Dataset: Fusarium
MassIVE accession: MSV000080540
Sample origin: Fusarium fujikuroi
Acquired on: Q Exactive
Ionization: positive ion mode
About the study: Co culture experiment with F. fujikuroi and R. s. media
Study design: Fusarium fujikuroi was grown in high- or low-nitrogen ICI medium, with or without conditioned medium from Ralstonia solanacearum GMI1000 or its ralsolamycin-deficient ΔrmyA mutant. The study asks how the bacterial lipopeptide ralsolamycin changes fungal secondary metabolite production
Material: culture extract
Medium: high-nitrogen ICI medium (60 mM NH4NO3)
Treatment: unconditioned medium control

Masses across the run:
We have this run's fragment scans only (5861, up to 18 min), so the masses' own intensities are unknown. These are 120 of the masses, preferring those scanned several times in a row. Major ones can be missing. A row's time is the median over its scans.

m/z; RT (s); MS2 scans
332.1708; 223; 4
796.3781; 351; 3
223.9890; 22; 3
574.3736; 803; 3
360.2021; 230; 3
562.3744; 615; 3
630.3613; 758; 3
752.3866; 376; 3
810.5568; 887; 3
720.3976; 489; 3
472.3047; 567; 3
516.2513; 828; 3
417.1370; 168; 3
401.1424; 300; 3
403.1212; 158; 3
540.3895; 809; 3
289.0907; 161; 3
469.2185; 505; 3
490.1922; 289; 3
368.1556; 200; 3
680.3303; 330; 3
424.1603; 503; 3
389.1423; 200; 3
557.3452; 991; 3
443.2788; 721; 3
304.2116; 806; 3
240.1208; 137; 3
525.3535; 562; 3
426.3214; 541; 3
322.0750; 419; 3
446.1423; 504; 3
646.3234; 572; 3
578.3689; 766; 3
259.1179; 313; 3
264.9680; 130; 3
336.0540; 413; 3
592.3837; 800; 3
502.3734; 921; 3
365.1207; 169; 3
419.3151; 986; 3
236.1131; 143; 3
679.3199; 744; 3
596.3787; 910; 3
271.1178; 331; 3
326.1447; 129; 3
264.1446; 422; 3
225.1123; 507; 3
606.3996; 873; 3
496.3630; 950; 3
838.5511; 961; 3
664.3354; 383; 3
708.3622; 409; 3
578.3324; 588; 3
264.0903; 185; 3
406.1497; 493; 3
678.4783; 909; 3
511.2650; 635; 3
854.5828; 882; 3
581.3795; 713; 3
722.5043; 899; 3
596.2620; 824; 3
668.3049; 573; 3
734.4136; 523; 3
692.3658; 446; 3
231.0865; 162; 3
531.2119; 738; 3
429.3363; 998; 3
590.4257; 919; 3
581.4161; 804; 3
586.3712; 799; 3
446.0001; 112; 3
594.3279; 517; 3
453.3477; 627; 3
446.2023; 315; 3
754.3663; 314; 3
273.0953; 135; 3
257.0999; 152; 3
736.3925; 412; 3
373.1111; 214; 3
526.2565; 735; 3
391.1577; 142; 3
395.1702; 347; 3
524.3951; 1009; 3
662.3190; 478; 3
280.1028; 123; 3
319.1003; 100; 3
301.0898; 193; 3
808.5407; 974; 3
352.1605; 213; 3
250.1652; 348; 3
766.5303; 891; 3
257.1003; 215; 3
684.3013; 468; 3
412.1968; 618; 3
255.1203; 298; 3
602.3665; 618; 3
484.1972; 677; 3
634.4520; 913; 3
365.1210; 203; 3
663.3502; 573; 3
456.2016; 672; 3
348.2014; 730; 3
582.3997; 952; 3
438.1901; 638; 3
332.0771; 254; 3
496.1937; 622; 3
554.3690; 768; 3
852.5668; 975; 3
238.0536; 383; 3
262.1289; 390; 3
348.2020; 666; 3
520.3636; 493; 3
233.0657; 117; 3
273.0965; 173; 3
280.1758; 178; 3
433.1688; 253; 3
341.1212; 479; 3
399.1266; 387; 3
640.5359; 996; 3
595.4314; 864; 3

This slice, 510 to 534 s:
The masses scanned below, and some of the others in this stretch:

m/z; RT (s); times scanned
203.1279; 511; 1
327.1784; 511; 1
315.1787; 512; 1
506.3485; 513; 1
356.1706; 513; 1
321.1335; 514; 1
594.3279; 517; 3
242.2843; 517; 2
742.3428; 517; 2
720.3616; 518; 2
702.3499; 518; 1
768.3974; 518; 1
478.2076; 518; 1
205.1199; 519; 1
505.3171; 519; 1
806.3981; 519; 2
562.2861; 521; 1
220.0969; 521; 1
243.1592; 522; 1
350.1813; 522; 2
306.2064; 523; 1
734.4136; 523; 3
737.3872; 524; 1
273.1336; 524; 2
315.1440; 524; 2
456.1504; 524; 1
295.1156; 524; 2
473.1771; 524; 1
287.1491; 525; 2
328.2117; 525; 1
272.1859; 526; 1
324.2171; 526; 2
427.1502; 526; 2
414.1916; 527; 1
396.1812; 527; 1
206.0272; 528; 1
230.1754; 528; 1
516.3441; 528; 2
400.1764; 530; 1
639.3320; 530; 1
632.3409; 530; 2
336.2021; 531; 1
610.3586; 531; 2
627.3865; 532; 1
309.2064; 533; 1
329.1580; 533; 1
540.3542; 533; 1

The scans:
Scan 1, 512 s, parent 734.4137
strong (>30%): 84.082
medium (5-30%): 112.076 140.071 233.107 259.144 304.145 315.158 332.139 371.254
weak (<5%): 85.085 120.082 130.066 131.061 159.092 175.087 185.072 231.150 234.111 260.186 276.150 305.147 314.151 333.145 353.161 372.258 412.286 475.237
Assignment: Fragments with one fitting formula: 140.071 C7H10NO2+, 112.076 C6H10NO+, 84.082 C5H10N+. Often a marker: 84.082 (lysine or pipecolate immonium); isomers are possible.

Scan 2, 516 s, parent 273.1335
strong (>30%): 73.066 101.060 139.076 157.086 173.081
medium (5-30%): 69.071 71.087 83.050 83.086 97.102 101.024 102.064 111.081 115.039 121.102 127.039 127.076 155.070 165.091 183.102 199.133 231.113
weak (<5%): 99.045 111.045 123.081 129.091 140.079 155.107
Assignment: Best ion formula, uncertain: C13H21O6+. Another ion of the same compound would help confirm this. Estimated probability 0.80.
Peak assignments: 199.133 C11H19O3+ (C2H2O3 lost); 183.102 C10H15O3+ (C3H6O3 lost); 173.081 C8H13O4+; 165.091 C10H13O2+; 157.086 C8H13O3+; 155.107 C9H15O2+; 155.070 C8H11O3+; 139.076 C8H11O2+; 127.076 C7H11O2+; 127.039 C6H7O3+; 123.081 C8H11O+; 121.102 C9H13+; 115.039 C5H7O3+; 111.081 C7H11O+; 111.045 C6H7O2+; 101.060 C5H9O2+; 101.024 C4H5O3+; 99.045 C5H7O2+; 97.102 C7H13+; 83.086 C6H11+; 83.050 C5H7O+; 73.066 C4H9O+; 71.087 C5H11+; 69.071 C5H9+

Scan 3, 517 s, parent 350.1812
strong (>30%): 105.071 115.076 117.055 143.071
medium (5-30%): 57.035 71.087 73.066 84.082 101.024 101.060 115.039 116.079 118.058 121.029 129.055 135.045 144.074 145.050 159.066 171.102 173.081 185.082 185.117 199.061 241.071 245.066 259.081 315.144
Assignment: C15H28NO8+; most likely C15H24O8 as [M+NH4]+. No structure assigned. This scan alone may not settle the call. Estimated probability 0.79.
Peak assignments: 315.144 C15H23O7+ (H2O + NH3 lost); 185.117 C10H17O3+; 185.082 C9H13O4+; 173.081 C8H13O4+; 171.102 C9H15O3+; 159.066 C7H11O4+; 145.050 C6H9O4+; 135.045 C8H7O2+; 129.055 C6H9O3+; 121.029 C7H5O2+; 117.055 C5H9O3+; 115.076 C6H11O2+; 115.039 C5H7O3+; 105.071 C8H9+; 101.060 C5H9O2+; 101.024 C4H5O3+; 73.066 C4H9O+; 71.087 C5H11+; 57.035 C3H5O+

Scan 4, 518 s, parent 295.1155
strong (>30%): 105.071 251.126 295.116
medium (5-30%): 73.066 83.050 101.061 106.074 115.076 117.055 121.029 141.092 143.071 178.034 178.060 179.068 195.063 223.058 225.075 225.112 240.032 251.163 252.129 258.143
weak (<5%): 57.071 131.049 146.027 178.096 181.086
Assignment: C13H20NaO6+; most likely C13H20O6 as [M+Na]+. No structure assigned. This scan alone may not settle the call. Estimated probability 0.71.
Peak assignments: 295.116 precursor; 251.126 C12H20NaO4+ (CO2 lost); 225.112 C12H17O4+ (CH3NaO2 lost); 225.075 C9H14NaO5+ (C4H6O lost); 223.058 C9H12NaO5+ (C4H8O lost); 195.063 C8H12NaO4+; 181.086 C10H13O3+; 179.068 C8H12NaO3+; 141.092 C8H13O2+; 131.049 C9H7O+; 121.029 C7H5O2+; 117.055 C5H9O3+; 115.076 C6H11O2+; 105.071 C8H9+; 101.061 C5H9O2+; 83.050 C5H7O+; 73.066 C4H9O+; 57.071 C4H9+

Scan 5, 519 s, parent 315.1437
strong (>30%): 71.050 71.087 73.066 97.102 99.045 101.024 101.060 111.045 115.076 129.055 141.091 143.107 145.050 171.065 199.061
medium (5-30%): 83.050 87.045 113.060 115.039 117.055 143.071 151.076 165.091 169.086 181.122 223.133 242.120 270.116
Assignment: Precursor loses C6H10O4 to 169.086. Fragments with one fitting formula: 143.107 C8H15O2+, 141.091 C8H13O2+, 129.055 C6H9O3+, 117.055 C5H9O3+, 115.076 C6H11O2+, 115.039 C5H7O3+, 113.060 C6H9O2+, 111.045 C6H7O2+, 101.060 C5H9O2+, 101.024 C4H5O3+, 99.045 C5H7O2+, 97.102 C7H13+, 87.045 C4H7O2+, 83.050 C5H7O+.

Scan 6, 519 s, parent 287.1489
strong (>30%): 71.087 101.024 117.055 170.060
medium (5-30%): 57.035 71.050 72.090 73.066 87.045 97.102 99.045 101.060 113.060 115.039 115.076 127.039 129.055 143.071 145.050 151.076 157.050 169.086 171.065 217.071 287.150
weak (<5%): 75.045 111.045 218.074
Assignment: Best ion formula, uncertain: C14H23O6+. This spectrum alone may not be enough to confirm it. Estimated probability 0.64.
Ranked candidates for C14H22O6 [M+H]+: C=C(C)C(=O)OCCOCCOCCOC(=O)C(=C)C: 0.35; not listed: 0.65
Peak assignments: 287.150 precursor; 217.071 C9H13O6+ (C5H10 lost); 169.086 C9H13O3+; 157.050 C7H9O4+; 151.076 C9H11O2+; 145.050 C6H9O4+; 129.055 C6H9O3+; 127.039 C6H7O3+; 117.055 C5H9O3+; 115.076 C6H11O2+; 115.039 C5H7O3+; 113.060 C6H9O2+; 111.045 C6H7O2+; 101.060 C5H9O2+; 101.024 C4H5O3+; 99.045 C5H7O2+; 97.102 C7H13+; 87.045 C4H7O2+; 75.045 C3H7O2+; 73.066 C4H9O+; 71.087 C5H11+; 71.050 C4H7O+; 57.035 C3H5O+

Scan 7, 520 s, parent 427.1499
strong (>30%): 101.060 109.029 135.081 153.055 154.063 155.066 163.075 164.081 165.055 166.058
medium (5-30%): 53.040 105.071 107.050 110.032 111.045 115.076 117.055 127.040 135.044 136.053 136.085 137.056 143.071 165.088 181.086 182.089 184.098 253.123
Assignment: Tentative formulas, best first: C22H23N2O7+, score 0.76. The first would be C22H22N2O7 as [M+H]+. Under C22H23N2O7+: assigned product ions: 253.123 C17H17O2+, 184.098 C9H14NO3+, 181.086 C10H13O3+, 165.055 C9H9O3+, 163.075 C10H11O2+, 155.066 C3H11N2O5+, 153.055 C8H9O3+, 137.056 C3H9N2O4+, 135.081 C9H11O+, 135.044 C8H7O2+, 127.040 C6H7O3+, 117.055 C5H9O3+, 115.076 C6H11O2+, 111.045 C6H7O2+, 109.029 C6H5O2+, 107.050 C7H7O+, 105.071 C8H9+, 101.060 C5H9O2+, 53.040 C4H5+.

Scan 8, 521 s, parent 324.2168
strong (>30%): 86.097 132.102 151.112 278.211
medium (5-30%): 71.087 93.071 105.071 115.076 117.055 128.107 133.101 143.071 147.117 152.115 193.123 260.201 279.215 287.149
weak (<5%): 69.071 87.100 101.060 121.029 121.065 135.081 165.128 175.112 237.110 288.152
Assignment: C18H29NO4, [M+H]+: JA-L-Ile or an isomer (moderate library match). O=C(O)C(NC(=O)CC1CCC(=O)C1CC=CCC)C(C)CC.
Peak assignments: 278.211 C17H28NO2+ (CH2O2 lost); 260.201 C17H26NO+ (CH2O2 + H2O lost); 193.123 C12H17O2+; 175.112 C12H15O+; 165.128 C11H17O+; 151.112 C10H15O+; 147.117 C11H15+; 133.101 C10H13+; 132.102 C6H14NO2+; 128.107 C7H14NO+; 105.071 C8H9+; 93.071 C7H9+; 86.097 C5H12N+; 69.071 C5H9+

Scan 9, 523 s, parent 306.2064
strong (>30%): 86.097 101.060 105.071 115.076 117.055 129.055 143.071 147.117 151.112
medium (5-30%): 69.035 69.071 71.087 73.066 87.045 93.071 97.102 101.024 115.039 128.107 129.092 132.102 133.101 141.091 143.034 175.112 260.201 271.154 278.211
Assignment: Elutes with scan 8, and together they fit one molecule, C18H29NO4, as [M+H]+ there and [M+H-H2O]+ here. So this ion is probably C18H28NO3+.
Peak assignments: 278.211 C17H28NO2+ (CO lost); 260.201 C17H26NO+ (CH2O2 lost); 175.112 C12H15O+; 151.112 C10H15O+; 147.117 C11H15+; 141.091 C8H13O2+; 133.101 C10H13+; 132.102 C6H14NO2+; 129.092 C7H13O2+; 129.055 C6H9O3+; 128.107 C7H14NO+; 117.055 C5H9O3+; 115.076 C6H11O2+; 115.039 C5H7O3+; 105.071 C8H9+; 101.060 C5H9O2+; 101.024 C4H5O3+; 97.102 C7H13+; 93.071 C7H9+; 87.045 C4H7O2+; 86.097 C5H12N+; 73.066 C4H9O+; 71.087 C5H11+; 69.071 C5H9+; 69.035 C4H5O+

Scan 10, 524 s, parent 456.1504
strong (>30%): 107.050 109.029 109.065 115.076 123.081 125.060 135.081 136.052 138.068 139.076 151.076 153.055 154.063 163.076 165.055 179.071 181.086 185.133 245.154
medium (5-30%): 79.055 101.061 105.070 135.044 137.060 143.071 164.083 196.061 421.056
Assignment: Tentative formulas, best first: C20H26NO11+, score 0.86. The first would be C20H22O11 as [M+NH4]+. Under C20H26NO11+: assigned product ions: 245.154 C16H21O2+, 196.061 C9H10NO4+, 185.133 C14H17+, 181.086 C10H13O3+, 179.071 C10H11O3+, 165.055 C9H9O3+, 163.076 C10H11O2+, 153.055 C8H9O3+, 151.076 C9H11O2+, 139.076 C8H11O2+, 137.060 C8H9O2+, 135.081 C9H11O+, 135.044 C8H7O2+, 125.060 C7H9O2+, 123.081 C8H11O+, 115.076 C6H11O2+, 109.065 C7H9O+, 109.029 C6H5O2+, 107.050 C7H7O+, 105.070 C8H9+, 101.061 C5H9O2+, 79.055 C6H7+.

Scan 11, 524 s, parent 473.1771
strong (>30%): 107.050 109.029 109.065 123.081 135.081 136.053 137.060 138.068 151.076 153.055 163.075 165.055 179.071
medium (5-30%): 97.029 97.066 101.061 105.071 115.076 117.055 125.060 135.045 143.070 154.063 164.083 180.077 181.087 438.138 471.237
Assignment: Fragments with one fitting formula: 135.081 C9H11O+, 125.060 C7H9O2+, 123.081 C8H11O+, 117.055 C5H9O3+, 115.076 C6H11O2+, 109.065 C7H9O+, 109.029 C6H5O2+, 107.050 C7H7O+, 105.071 C8H9+, 101.061 C5H9O2+, 97.066 C6H9O+, 97.029 C5H5O2+. Tentative formulas, best first: C20H29N2O11+, score 0.20.

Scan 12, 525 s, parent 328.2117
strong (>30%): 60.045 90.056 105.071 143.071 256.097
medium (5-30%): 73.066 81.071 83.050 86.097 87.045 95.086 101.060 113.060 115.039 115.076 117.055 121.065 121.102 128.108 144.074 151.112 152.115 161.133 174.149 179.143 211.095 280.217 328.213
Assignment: Best ion formula, uncertain: C17H30NO5+. Estimated probability 0.79.
Peak assignments: 328.213 precursor; 179.143 C12H19O+; 174.149 C9H20NO2+; 161.133 C12H17+; 151.112 C10H15O+; 128.108 C7H14NO+; 121.102 C9H13+; 121.065 C8H9O+; 117.055 C5H9O3+; 115.076 C6H11O2+; 115.039 C5H7O3+; 113.060 C6H9O2+; 105.071 C8H9+; 101.060 C5H9O2+; 95.086 C7H11+; 90.056 C3H8NO2+; 87.045 C4H7O2+; 86.097 C5H12N+; 83.050 C5H7O+; 81.071 C6H9+; 73.066 C4H9O+; 60.045 C2H6NO+

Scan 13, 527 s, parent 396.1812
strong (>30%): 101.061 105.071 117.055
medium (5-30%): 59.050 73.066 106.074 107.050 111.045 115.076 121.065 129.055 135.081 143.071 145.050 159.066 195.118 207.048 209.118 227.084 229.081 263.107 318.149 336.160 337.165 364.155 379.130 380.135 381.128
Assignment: Best ion formula, uncertain: C23H26NO5+. This scan alone may not settle the call. Estimated probability 0.87.
Peak assignments: 364.155 C22H22NO4+ (CH4O lost); 336.160 C21H22NO3+ (C2H4O2 lost); 318.149 C21H20NO2+ (C2H6O3 lost); 263.107 C18H15O2+; 209.118 C12H17O3+; 195.118 C15H15+; 159.066 C7H11O4+; 145.050 C6H9O4+; 135.081 C9H11O+; 129.055 C6H9O3+; 121.065 C8H9O+; 117.055 C5H9O3+; 115.076 C6H11O2+; 111.045 C6H7O2+; 107.050 C7H7O+; 105.071 C8H9+; 101.061 C5H9O2+; 73.066 C4H9O+; 59.050 C3H7O+

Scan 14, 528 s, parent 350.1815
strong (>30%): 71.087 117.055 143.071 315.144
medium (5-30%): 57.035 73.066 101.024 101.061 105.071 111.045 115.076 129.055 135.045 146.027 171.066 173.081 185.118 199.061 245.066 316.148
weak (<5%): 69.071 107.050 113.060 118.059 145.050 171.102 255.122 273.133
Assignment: Best ion formula, uncertain: C15H28NO8+. This scan alone may not settle the call. Estimated probability 0.72.
Peak assignments: 315.144 C15H23O7+ (H2O + NH3 lost); 255.122 C13H19O5+; 185.118 C10H17O3+; 173.081 C8H13O4+; 171.066 C8H11O4+; 145.050 C6H9O4+; 135.045 C8H7O2+; 129.055 C6H9O3+; 117.055 C5H9O3+; 115.076 C6H11O2+; 113.060 C6H9O2+; 111.045 C6H7O2+; 107.050 C7H7O+; 105.071 C8H9+; 101.061 C5H9O2+; 101.024 C4H5O3+; 73.066 C4H9O+; 71.087 C5H11+; 57.035 C3H5O+

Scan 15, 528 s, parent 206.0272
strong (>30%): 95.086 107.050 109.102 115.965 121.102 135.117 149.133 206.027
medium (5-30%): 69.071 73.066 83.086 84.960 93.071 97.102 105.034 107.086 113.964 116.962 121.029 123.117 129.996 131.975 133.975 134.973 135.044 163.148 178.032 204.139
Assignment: Precursor loses CO to 178.032. Fragments with one fitting formula: 107.050 C7H7O+.

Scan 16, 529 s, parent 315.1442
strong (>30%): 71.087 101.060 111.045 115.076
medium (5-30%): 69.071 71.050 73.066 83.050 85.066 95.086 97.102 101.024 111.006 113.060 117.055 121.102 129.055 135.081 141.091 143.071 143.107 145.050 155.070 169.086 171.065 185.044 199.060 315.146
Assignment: Fragments with one fitting formula: 143.107 C8H15O2+, 141.091 C8H13O2+, 135.081 C9H11O+, 129.055 C6H9O3+, 121.102 C9H13+, 117.055 C5H9O3+, 115.076 C6H11O2+, 113.060 C6H9O2+, 111.045 C6H7O2+, 101.060 C5H9O2+, 101.024 C4H5O3+, 97.102 C7H13+, 95.086 C7H11+, 85.066 C5H9O+, 83.050 C5H7O+, 73.066 C4H9O+.

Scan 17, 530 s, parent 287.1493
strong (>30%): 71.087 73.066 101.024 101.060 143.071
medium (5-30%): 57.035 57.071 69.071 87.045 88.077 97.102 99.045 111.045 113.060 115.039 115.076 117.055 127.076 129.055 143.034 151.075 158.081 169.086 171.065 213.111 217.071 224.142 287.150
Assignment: Fragments with one fitting formula: 129.055 C6H9O3+, 127.076 C7H11O2+, 117.055 C5H9O3+, 115.076 C6H11O2+, 115.039 C5H7O3+, 113.060 C6H9O2+, 111.045 C6H7O2+, 101.060 C5H9O2+, 101.024 C4H5O3+, 99.045 C5H7O2+, 97.102 C7H13+, 88.077 C4H10NO+, 87.045 C4H7O2+.

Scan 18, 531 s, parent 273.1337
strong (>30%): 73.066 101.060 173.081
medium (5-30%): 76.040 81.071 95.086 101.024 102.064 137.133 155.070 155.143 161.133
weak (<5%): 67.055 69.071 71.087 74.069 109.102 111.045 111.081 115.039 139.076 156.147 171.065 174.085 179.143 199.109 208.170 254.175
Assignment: Fragments with one fitting formula: 137.133 C10H17+, 101.060 C5H9O2+, 101.024 C4H5O3+, 95.086 C7H11+, 81.071 C6H9+, 76.040 C2H6NO2+.

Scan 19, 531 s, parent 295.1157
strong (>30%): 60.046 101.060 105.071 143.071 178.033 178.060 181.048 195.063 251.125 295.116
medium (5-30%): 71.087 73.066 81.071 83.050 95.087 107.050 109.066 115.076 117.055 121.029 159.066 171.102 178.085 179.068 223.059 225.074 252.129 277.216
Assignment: Fragments with one fitting formula: 171.102 C9H15O3+, 117.055 C5H9O3+, 115.076 C6H11O2+, 109.066 C7H9O+, 107.050 C7H7O+, 105.071 C8H9+, 101.060 C5H9O2+, 83.050 C5H7O+, 81.071 C6H9+, 73.066 C4H9O+.

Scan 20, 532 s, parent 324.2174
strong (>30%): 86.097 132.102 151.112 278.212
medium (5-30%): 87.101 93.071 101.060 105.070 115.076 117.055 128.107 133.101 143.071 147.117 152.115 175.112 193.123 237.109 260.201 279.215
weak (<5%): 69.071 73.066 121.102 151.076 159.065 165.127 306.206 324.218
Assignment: Formula C18H29NO4, ion [M+H]+. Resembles JA-L-Ile (CCC=CCC1C(=O)CCC1CC(=O)NC(C(=O)O)C(C)CC) but not peak for peak; possibly an isomer.
Peak assignments: 324.218 precursor; 306.206 C18H28NO3+ (H2O lost); 278.212 C17H28NO2+ (CH2O2 lost); 260.201 C17H26NO+ (CH2O2 + H2O lost); 193.123 C12H17O2+; 175.112 C12H15O+; 165.127 C11H17O+; 151.112 C10H15O+; 151.076 C9H11O2+; 147.117 C11H15+; 133.101 C10H13+; 132.102 C6H14NO2+; 128.107 C7H14NO+; 105.070 C8H9+; 93.071 C7H9+; 86.097 C5H12N+; 69.071 C5H9+

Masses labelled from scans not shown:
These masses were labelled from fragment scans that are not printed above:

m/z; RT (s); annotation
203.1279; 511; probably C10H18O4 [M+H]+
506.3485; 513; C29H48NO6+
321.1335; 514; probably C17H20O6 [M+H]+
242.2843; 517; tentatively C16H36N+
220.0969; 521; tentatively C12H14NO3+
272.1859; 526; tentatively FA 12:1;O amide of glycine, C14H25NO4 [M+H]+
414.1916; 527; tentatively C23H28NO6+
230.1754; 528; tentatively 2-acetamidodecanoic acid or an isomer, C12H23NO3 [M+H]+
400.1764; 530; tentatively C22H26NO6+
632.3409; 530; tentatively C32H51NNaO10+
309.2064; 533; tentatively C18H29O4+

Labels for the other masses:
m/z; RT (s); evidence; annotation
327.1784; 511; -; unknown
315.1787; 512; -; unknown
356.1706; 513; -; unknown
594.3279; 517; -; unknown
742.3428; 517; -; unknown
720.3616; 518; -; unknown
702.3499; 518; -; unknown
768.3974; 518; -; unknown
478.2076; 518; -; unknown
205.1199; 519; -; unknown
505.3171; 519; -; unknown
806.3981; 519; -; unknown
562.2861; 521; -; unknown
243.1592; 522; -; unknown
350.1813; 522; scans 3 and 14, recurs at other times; probably C15H24O8 [M+NH4]+ (perhaps background, or a peak's tail)
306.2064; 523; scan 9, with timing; probably [M+H-H2O]+ of the molecule that gives 324.2171 (tentatively JA-L-Ile or an isomer)
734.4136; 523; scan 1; unknown
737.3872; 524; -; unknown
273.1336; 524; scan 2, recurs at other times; tentatively C13H21O6+ (perhaps background, or a peak's tail)
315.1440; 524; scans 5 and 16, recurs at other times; unknown (perhaps background, or a peak's tail)
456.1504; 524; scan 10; unknown
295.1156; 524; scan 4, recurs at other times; probably C13H20O6 [M+Na]+ (perhaps background, or a peak's tail)
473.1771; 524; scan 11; unknown
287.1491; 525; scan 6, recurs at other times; tentatively C14H23O6+ (perhaps background, or a peak's tail)
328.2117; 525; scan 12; tentatively C17H30NO5+
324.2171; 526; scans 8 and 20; tentatively JA-L-Ile or an isomer, C18H29NO4 [M+H]+
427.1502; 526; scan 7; unknown
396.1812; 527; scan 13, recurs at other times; tentatively C23H26NO5+ (perhaps background, or a peak's tail)
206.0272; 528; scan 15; unknown
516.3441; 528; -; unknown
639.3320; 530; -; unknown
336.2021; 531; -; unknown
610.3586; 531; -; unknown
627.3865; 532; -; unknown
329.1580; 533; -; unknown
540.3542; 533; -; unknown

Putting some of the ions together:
- At 526 s, 2 masses probably come from one molecule, tentatively JA-L-Ile or an isomer (C18H29NO4): 324.2171 [M+H]+ and 306.2064 [M+H-H2O]+.